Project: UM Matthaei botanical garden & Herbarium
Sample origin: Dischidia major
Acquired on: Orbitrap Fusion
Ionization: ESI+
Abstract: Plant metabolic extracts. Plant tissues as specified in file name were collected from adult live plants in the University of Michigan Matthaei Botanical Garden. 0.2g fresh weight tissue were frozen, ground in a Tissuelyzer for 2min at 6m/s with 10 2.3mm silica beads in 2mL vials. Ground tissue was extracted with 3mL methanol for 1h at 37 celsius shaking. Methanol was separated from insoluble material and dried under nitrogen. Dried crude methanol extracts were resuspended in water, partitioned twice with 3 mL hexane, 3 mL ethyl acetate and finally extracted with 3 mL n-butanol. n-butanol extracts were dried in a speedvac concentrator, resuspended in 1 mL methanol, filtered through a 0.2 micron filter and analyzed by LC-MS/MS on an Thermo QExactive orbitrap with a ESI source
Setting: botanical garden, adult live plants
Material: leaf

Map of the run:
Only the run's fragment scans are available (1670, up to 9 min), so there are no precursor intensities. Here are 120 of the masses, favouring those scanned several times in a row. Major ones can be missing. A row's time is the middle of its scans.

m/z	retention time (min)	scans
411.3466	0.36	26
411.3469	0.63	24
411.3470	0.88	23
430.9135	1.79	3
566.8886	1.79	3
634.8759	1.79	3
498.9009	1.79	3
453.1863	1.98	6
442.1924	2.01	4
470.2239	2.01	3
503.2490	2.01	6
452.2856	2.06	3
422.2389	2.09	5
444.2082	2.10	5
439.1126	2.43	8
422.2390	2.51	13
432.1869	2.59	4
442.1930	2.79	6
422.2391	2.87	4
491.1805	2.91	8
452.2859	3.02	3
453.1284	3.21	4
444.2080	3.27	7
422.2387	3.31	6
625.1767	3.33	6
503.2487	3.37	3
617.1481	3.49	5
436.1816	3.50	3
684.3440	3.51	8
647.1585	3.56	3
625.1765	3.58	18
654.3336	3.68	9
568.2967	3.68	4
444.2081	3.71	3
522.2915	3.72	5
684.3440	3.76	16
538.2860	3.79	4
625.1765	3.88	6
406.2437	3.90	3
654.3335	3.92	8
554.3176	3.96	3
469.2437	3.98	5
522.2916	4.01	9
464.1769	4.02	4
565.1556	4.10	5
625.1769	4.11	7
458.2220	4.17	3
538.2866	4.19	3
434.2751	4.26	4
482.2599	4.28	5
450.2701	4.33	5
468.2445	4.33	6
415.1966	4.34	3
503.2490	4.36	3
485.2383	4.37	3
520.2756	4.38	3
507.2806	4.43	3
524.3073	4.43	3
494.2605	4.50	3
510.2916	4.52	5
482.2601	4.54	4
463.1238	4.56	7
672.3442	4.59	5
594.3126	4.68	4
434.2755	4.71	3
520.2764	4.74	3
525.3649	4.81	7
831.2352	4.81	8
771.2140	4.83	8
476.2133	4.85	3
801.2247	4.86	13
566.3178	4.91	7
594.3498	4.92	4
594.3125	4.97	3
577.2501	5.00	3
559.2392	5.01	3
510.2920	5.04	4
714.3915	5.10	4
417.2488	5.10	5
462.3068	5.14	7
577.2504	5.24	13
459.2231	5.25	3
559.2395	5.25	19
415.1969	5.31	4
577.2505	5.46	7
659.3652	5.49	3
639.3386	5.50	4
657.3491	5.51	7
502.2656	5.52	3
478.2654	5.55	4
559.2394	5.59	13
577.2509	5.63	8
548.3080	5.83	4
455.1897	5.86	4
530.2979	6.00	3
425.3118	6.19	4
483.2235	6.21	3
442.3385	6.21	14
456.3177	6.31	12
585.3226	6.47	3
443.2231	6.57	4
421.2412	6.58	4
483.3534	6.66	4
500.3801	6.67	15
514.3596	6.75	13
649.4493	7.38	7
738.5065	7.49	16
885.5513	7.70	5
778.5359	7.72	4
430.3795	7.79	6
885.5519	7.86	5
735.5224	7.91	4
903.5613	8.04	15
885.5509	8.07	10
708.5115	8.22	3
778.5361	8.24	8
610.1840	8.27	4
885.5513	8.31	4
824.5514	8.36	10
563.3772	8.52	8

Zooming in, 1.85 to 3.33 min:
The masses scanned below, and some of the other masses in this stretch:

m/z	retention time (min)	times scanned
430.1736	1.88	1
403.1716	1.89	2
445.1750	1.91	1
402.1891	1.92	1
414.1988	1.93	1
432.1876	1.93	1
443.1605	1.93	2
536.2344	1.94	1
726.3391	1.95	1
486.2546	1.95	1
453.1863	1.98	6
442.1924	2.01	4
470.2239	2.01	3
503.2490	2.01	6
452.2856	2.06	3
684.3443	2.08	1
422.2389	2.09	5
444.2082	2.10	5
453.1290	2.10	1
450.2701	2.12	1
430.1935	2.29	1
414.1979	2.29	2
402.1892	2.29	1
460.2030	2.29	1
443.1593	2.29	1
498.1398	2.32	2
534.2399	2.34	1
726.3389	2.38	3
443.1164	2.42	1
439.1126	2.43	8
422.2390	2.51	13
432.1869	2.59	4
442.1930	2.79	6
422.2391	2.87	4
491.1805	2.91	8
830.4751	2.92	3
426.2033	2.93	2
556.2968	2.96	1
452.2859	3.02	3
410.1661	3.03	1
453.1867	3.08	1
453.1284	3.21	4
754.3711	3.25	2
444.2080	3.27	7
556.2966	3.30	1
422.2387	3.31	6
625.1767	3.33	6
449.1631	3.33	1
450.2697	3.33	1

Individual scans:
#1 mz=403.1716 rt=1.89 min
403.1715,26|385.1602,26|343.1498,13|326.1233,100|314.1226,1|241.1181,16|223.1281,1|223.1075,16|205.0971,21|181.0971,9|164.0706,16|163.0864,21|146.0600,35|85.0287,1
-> Ion C17H27N2O9+, likely [M+H]+ of C17H26N2O9; structure open.
Peak formulas, by exact mass: 146.0600 C9H8NO+; 163.0864 C9H11N2O+; 164.0706 C9H10NO2+; 181.0971 C9H13N2O2+; 205.0971 C11H13N2O2+; 223.1075 C11H15N2O3+; 241.1181 C11H17N2O4+; 326.1233 C15H20NO7+; 343.1498 C15H23N2O7+; 385.1602 C17H25N2O8+; 403.1715 precursor

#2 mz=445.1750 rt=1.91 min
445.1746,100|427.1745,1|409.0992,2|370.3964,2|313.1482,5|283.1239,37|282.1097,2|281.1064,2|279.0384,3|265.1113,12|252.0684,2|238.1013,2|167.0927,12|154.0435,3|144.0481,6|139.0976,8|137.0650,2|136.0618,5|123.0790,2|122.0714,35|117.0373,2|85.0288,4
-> Mass differences fit C6H10O5 to 283.1239, C6H12O6 to 265.1113. Small ions: 139.0976 C6H11N4+, 122.0714 C6H8N3+, 85.0288 C4H5O2+. Tentative formulas, best first: C18H29N4O7S+ 0.10.

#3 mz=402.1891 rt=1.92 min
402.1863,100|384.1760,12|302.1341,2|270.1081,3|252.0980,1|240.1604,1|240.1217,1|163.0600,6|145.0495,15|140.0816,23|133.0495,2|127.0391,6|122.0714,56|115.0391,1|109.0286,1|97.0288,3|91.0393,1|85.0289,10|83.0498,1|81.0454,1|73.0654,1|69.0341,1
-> Small ions: 140.0816 C6H10N3O+, 122.0714 C6H8N3+, 97.0288 C5H5O2+, 85.0289 C4H5O2+. Tentative formulas, best first: C17H28N3O8+ 0.11.

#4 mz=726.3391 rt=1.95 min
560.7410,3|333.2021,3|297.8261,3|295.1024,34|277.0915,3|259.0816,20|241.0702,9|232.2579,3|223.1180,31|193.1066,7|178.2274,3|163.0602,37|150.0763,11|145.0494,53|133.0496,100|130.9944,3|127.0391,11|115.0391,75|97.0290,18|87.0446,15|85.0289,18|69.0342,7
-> Small ions: 115.0391 C5H7O3+, 97.0290 C5H5O2+, 87.0446 C4H7O2+, 85.0289 C4H5O2+, 69.0342 C4H5O+.

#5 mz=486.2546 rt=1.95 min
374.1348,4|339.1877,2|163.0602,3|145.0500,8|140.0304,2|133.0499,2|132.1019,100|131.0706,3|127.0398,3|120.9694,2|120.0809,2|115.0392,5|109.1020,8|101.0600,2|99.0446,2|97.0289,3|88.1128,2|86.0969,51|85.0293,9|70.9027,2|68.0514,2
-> Tentative formulas, best first: C20H40NO12+ 0.85. If C20H40NO12+: assigned product ions: 145.0500 C6H9O4+, 115.0392 C5H7O3+, 109.1020 C8H13+, 85.0293 C4H5O2+.

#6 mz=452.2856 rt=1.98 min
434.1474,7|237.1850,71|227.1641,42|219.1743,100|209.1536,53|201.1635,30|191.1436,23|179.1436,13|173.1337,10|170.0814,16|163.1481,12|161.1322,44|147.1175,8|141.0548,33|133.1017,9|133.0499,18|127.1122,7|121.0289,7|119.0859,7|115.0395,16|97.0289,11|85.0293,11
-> Ion C21H42NO9+, likely [M+NH4]+ of C21H38O9; structure open.
Possible structures for C21H38O9 [M+NH4]+ (probability): CC(C)(O)C1CCC2(C)C(OC3OC(CO)C(O)C(O)C3O)CC(O)C(C)(O)C2C1: 0.15; CC(C)(O)C1CCC2(C)C(O)CCC(C)(O)C2C1OC1OC(CO)C(O)C(O)C1O: 0.11; not listed: 0.74
Peak formulas, by exact mass: 85.0293 C4H5O2+; 97.0289 C5H5O2+; 115.0395 C5H7O3+; 119.0859 C9H11+; 121.0289 C7H5O2+; 127.1122 C8H15O+; 133.0499 C5H9O4+; 133.1017 C10H13+; 141.0548 C7H9O3+; 147.1175 C11H15+; 161.1322 C12H17+; 163.1481 C12H19+; 170.0814 C8H12NO3+; 179.1436 C12H19O+; 191.1436 C13H19O+; 201.1635 C15H21+; 209.1536 C13H21O2+; 219.1743 C15H23O+; 227.1641 C13H23O3+; 237.1850 C15H25O2+

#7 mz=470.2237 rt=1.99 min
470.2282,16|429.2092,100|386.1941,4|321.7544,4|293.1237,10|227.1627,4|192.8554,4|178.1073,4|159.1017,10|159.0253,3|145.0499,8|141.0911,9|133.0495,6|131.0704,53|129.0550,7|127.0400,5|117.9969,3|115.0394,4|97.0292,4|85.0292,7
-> Small ions: 159.1017 C8H15O3+, 131.0704 C6H11O3+, 129.0550 C6H9O3+, 85.0292 C4H5O2+.

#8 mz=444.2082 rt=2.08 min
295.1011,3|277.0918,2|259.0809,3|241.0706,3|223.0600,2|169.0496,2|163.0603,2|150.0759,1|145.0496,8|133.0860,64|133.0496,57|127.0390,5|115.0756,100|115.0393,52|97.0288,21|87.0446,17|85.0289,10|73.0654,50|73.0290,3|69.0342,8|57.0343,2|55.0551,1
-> Ion C17H34NO12+, likely [M+NH4]+ of C17H30O12; structure open. Likely class: Fatty Acyls.
Peak formulas, by exact mass: 69.0342 C4H5O+; 73.0654 C4H9O+; 85.0289 C4H5O2+; 87.0446 C4H7O2+; 97.0288 C5H5O2+; 115.0393 C5H7O3+; 115.0756 C6H11O2+; 133.0496 C5H9O4+; 133.0860 C6H13O3+; 145.0496 C6H9O4+

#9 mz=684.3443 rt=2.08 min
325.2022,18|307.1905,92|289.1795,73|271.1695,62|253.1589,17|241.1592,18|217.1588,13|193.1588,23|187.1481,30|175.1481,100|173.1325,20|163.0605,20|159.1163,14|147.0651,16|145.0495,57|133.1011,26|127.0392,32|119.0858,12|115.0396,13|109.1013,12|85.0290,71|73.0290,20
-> Ion C30H54NO16+, likely [M+NH4]+ of C30H50O16; structure open.
Peak formulas, by exact mass: 73.0290 C3H5O2+; 85.0290 C4H5O2+; 109.1013 C8H13+; 115.0396 C5H7O3+; 119.0858 C9H11+; 133.1011 C10H13+; 145.0495 C6H9O4+; 147.0651 C6H11O4+; 159.1163 C12H15+; 163.0605 C6H11O5+; 173.1325 C13H17+; 175.1481 C13H19+; 187.1481 C14H19+; 193.1588 C13H21O+; 217.1588 C15H21O+; 241.1592 C17H21O+; 253.1589 C18H21O+; 271.1695 C18H23O2+; 289.1795 C18H25O3+; 307.1905 C18H27O4+; 325.2022 C18H29O5+

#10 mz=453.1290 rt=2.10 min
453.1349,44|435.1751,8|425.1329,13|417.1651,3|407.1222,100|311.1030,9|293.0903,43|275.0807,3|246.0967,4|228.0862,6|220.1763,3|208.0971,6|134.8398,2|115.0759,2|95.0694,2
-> Mass differences fit CO to 425.1329. Tentative formulas, best first: C23H21N2O8+ 0.90. Top candidate: [M+H]+ of C23H20N2O8. If C23H21N2O8+: fragments: 425.1329 C22H21N2O7+, 407.1222 C22H19N2O6+, 311.1030 C17H15N2O4+, 228.0862 C10H14NO5+, 208.0971 C11H14NO3+.

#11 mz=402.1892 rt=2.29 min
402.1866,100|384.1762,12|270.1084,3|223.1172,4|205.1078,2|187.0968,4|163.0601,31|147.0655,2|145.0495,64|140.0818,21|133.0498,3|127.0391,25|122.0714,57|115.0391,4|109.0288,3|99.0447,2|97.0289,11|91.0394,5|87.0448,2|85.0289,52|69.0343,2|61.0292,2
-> Small ions: 140.0818 C6H10N3O+, 122.0714 C6H8N3+, 115.0391 C5H7O3+, 97.0289 C5H5O2+, 91.0394 C3H7O3+, 85.0289 C4H5O2+. Tentative formulas, best first: C17H28N3O8+ 0.11.

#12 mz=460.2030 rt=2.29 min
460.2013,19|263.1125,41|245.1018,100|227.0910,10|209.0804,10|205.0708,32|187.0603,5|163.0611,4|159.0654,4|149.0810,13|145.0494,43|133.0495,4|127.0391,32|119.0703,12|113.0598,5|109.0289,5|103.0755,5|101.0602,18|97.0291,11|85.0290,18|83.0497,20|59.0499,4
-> Ion C17H34NO13+, likely [M+NH4]+ of C17H30O13; structure open.
Peak formulas, by exact mass: 83.0497 C5H7O+; 85.0290 C4H5O2+; 97.0291 C5H5O2+; 101.0602 C5H9O2+; 103.0755 C5H11O2+; 109.0289 C6H5O2+; 113.0598 C6H9O2+; 119.0703 C5H11O3+; 145.0494 C6H9O4+; 149.0810 C6H13O4+; 187.0603 C8H11O5+; 205.0708 C8H13O6+; 209.0804 C11H13O4+; 227.0910 C11H15O5+; 245.1018 C11H17O6+; 263.1125 C11H19O7+; 460.2013 precursor

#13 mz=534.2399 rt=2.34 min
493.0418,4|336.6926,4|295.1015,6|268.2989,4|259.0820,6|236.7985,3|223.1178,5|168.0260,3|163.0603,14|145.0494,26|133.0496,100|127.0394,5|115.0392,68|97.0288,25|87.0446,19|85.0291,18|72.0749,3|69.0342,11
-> Ion C20H40NO15+, likely [M+NH4]+ of C20H36O15; structure open.
Possible structures for C20H36O15 [M+NH4]+ (probability): CC(C)OC1OC(COC2OC(CO)C(O)C(O)C2OC2OC(CO)C(O)C2O)C(O)C(O)C1O: 0.16; CC(C)OC1OC(COC2OCC(O)(CO)C2O)C(O)C(O)C1OC1OC(CO)C(O)C(O)C1O (in silico): 0.03; not listed: 0.81
Peak formulas, by exact mass: 69.0342 C4H5O+; 85.0291 C4H5O2+; 87.0446 C4H7O2+; 97.0288 C5H5O2+; 115.0392 C5H7O3+; 133.0496 C5H9O4+; 145.0494 C6H9O4+; 163.0603 C6H11O5+; 223.1178 C9H19O6+; 259.0820 C11H15O7+; 295.1015 C11H19O9+

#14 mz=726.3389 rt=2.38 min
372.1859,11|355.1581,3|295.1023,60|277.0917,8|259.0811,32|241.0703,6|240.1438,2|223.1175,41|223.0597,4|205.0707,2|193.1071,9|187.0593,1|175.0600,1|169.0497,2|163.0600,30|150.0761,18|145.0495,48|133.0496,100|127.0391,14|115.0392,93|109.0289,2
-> Small ions: 115.0392 C5H7O3+.

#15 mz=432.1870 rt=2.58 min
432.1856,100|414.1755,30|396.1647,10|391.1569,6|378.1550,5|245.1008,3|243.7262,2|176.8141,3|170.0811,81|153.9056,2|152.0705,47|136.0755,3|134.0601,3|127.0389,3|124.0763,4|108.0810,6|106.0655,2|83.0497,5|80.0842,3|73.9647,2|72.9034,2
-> Ion C19H30NO10+, likely [M+H]+ of C19H29NO10; structure open.
Peak formulas, by exact mass: 83.0497 C5H7O+; 108.0810 C7H10N+; 124.0763 C7H10NO+; 134.0601 C8H8NO+; 152.0705 C8H10NO2+; 170.0811 C8H12NO3+; 378.1550 C19H24NO7+; 396.1647 C19H26NO8+; 414.1755 C19H28NO9+; 432.1856 precursor

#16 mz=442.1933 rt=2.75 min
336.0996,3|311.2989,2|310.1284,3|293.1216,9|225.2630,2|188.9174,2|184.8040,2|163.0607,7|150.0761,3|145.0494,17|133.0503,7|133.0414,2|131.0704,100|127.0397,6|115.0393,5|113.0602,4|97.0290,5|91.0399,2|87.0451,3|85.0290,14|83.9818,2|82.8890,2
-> Ion C17H32NO12+, likely [M+NH4]+ of C17H28O12; structure open.
Peak formulas, by exact mass: 85.0290 C4H5O2+; 97.0290 C5H5O2+; 113.0602 C6H9O2+; 115.0393 C5H7O3+; 131.0704 C6H11O3+; 133.0503 C5H9O4+; 145.0494 C6H9O4+; 163.0607 C6H11O5+

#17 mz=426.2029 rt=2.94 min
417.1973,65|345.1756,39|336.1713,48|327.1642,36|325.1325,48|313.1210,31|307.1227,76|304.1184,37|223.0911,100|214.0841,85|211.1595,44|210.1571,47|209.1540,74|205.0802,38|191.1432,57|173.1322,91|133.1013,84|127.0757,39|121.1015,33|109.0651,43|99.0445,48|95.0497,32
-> Small ions: 173.1322 C13H17+, 133.1013 C10H13+, 127.0757 C7H11O2+, 121.1015 C9H13+, 109.0651 C7H9O+, 99.0445 C5H7O2+, 95.0497 C6H7O+.

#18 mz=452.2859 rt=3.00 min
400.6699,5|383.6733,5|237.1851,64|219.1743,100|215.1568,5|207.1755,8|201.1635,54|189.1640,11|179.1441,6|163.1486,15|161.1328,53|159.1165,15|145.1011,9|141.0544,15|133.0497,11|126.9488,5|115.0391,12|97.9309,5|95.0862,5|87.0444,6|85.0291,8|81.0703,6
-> Ion C21H42NO9+, likely [M+NH4]+ of C21H38O9; structure open. Likely class: Prenol lipids.
Peak formulas, by exact mass: 81.0703 C6H9+; 85.0291 C4H5O2+; 87.0444 C4H7O2+; 95.0862 C7H11+; 115.0391 C5H7O3+; 133.0497 C5H9O4+; 141.0544 C7H9O3+; 145.1011 C11H13+; 159.1165 C12H15+; 161.1328 C12H17+; 163.1486 C12H19+; 179.1441 C12H19O+; 189.1640 C14H21+; 201.1635 C15H21+; 207.1755 C14H23O+; 219.1743 C15H23O+; 237.1851 C15H25O2+

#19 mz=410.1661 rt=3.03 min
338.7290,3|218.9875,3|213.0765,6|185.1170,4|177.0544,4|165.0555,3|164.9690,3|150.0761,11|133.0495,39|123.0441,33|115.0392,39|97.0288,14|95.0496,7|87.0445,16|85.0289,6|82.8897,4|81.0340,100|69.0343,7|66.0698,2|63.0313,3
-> Ion C16H28NO11+, likely [M+NH4]+ of C16H24O11; structure open.
Possible structures for C16H24O11 [M+NH4]+ (probability): OCC1(O)COC(OCC2OC(OCc3ccco3)C(O)C(O)C2O)C1O (in silico): 0.06; OC1COC(OCC2OC(OCc3ccco3)C(O)C(O)C2O)C(O)C1O (in silico): 0.03; OC1COC(OCC2OC(OCc3ccoc3)C(O)C(O)C2O)C(O)C1O (in silico): 0.03; not listed: 0.88
Peak formulas, by exact mass: 69.0343 C4H5O+; 81.0340 C5H5O+; 85.0289 C4H5O2+; 87.0445 C4H7O2+; 95.0496 C6H7O+; 97.0288 C5H5O2+; 115.0392 C5H7O3+; 123.0441 C7H7O2+; 133.0495 C5H9O4+; 150.0761 C5H12NO4+; 185.1170 C10H17O3+; 213.0765 C10H13O5+

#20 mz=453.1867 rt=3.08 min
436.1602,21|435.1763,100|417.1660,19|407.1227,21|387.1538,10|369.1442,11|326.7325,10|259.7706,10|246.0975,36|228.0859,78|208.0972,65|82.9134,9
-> Ion formula probably C21H29N2O9+.
Peak formulas, by exact mass: 208.0972 C11H14NO3+; 228.0859 C10H14NO5+; 246.0975 C10H16NO6+; 369.1442 C20H21N2O5+; 387.1538 C20H23N2O6+; 407.1227 C19H21NO9+•; 417.1660 C21H25N2O7+; 435.1763 C21H27N2O8+; 436.1602 C21H26NO9+

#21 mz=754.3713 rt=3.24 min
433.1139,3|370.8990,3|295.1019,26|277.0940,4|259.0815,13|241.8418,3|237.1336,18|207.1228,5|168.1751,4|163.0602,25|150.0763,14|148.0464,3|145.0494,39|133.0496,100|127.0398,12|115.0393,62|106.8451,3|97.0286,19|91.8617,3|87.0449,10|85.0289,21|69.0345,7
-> Small ions: 115.0393 C5H7O3+, 97.0286 C5H5O2+, 87.0449 C4H7O2+, 85.0289 C4H5O2+.

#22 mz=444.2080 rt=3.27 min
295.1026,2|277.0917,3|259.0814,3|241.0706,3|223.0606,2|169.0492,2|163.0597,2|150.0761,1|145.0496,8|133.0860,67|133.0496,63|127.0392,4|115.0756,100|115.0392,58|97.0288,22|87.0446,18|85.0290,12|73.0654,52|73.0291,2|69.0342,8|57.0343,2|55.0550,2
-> Ion C17H34NO12+, likely [M+NH4]+ of C17H30O12; structure open. Likely class: Fatty Acyls.
Peak formulas, by exact mass: 69.0342 C4H5O+; 73.0654 C4H9O+; 85.0290 C4H5O2+; 87.0446 C4H7O2+; 97.0288 C5H5O2+; 115.0392 C5H7O3+; 115.0756 C6H11O2+; 133.0496 C5H9O4+; 133.0860 C6H13O3+; 145.0496 C6H9O4+

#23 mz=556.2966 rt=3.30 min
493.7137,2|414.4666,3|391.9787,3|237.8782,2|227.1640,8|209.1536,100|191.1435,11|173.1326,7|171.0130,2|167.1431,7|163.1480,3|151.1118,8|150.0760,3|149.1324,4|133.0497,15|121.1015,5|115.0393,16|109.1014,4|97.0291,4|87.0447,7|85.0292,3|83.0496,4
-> Ion formula probably C24H46NO13+.
Peak formulas, by exact mass: 87.0447 C4H7O2+; 97.0291 C5H5O2+; 109.1014 C8H13+; 115.0393 C5H7O3+; 121.1015 C9H13+; 133.0497 C5H9O4+; 151.1118 C10H15O+; 167.1431 C11H19O+; 173.1326 C13H17+; 191.1435 C13H19O+; 209.1536 C13H21O2+; 227.1640 C13H23O3+

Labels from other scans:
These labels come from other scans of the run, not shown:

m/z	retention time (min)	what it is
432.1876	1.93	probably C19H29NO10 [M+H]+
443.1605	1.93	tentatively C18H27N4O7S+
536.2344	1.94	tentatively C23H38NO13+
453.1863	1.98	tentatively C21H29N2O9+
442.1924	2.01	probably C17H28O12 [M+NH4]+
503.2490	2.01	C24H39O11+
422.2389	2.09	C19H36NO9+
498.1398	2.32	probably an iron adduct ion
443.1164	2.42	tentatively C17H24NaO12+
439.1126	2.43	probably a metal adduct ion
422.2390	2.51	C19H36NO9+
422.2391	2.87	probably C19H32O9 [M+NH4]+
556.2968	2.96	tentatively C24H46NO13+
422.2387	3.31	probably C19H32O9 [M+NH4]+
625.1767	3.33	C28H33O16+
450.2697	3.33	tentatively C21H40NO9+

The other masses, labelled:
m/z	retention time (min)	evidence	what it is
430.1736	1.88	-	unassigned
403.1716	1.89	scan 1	probably C17H26N2O9 [M+H]+
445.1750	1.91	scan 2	unassigned
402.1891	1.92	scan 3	unassigned
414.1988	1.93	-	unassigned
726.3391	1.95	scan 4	unassigned
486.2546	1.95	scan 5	unassigned
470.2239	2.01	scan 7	unassigned
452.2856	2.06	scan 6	probably C21H38O9 [M+NH4]+
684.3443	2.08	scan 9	probably C30H50O16 [M+NH4]+
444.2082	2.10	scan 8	probably C17H30O12 [M+NH4]+
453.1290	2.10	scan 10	unassigned
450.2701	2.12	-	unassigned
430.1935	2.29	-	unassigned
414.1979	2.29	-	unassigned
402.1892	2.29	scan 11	unassigned
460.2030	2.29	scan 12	probably C17H30O13 [M+NH4]+
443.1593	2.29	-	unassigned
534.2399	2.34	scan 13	probably C20H36O15 [M+NH4]+
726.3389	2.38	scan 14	unassigned
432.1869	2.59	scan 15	probably C19H29NO10 [M+H]+
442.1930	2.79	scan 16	probably C17H28O12 [M+NH4]+
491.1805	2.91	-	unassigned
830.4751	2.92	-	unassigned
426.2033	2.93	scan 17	unassigned
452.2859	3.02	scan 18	probably C21H38O9 [M+NH4]+
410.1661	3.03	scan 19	probably C16H24O11 [M+NH4]+
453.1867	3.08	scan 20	tentatively C21H29N2O9+
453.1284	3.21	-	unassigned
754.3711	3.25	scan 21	unassigned
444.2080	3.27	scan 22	probably C17H30O12 [M+NH4]+
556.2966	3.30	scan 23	tentatively C24H46NO13+
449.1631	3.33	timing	probably [M+Na]+ of the molecule that gives 444.2080 (C17H30O12)

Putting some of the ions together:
- At 3.27 min, 2 masses probably come from one molecule, C17H30O12: 444.2080 [M+NH4]+ and 449.1631 [M+Na]+.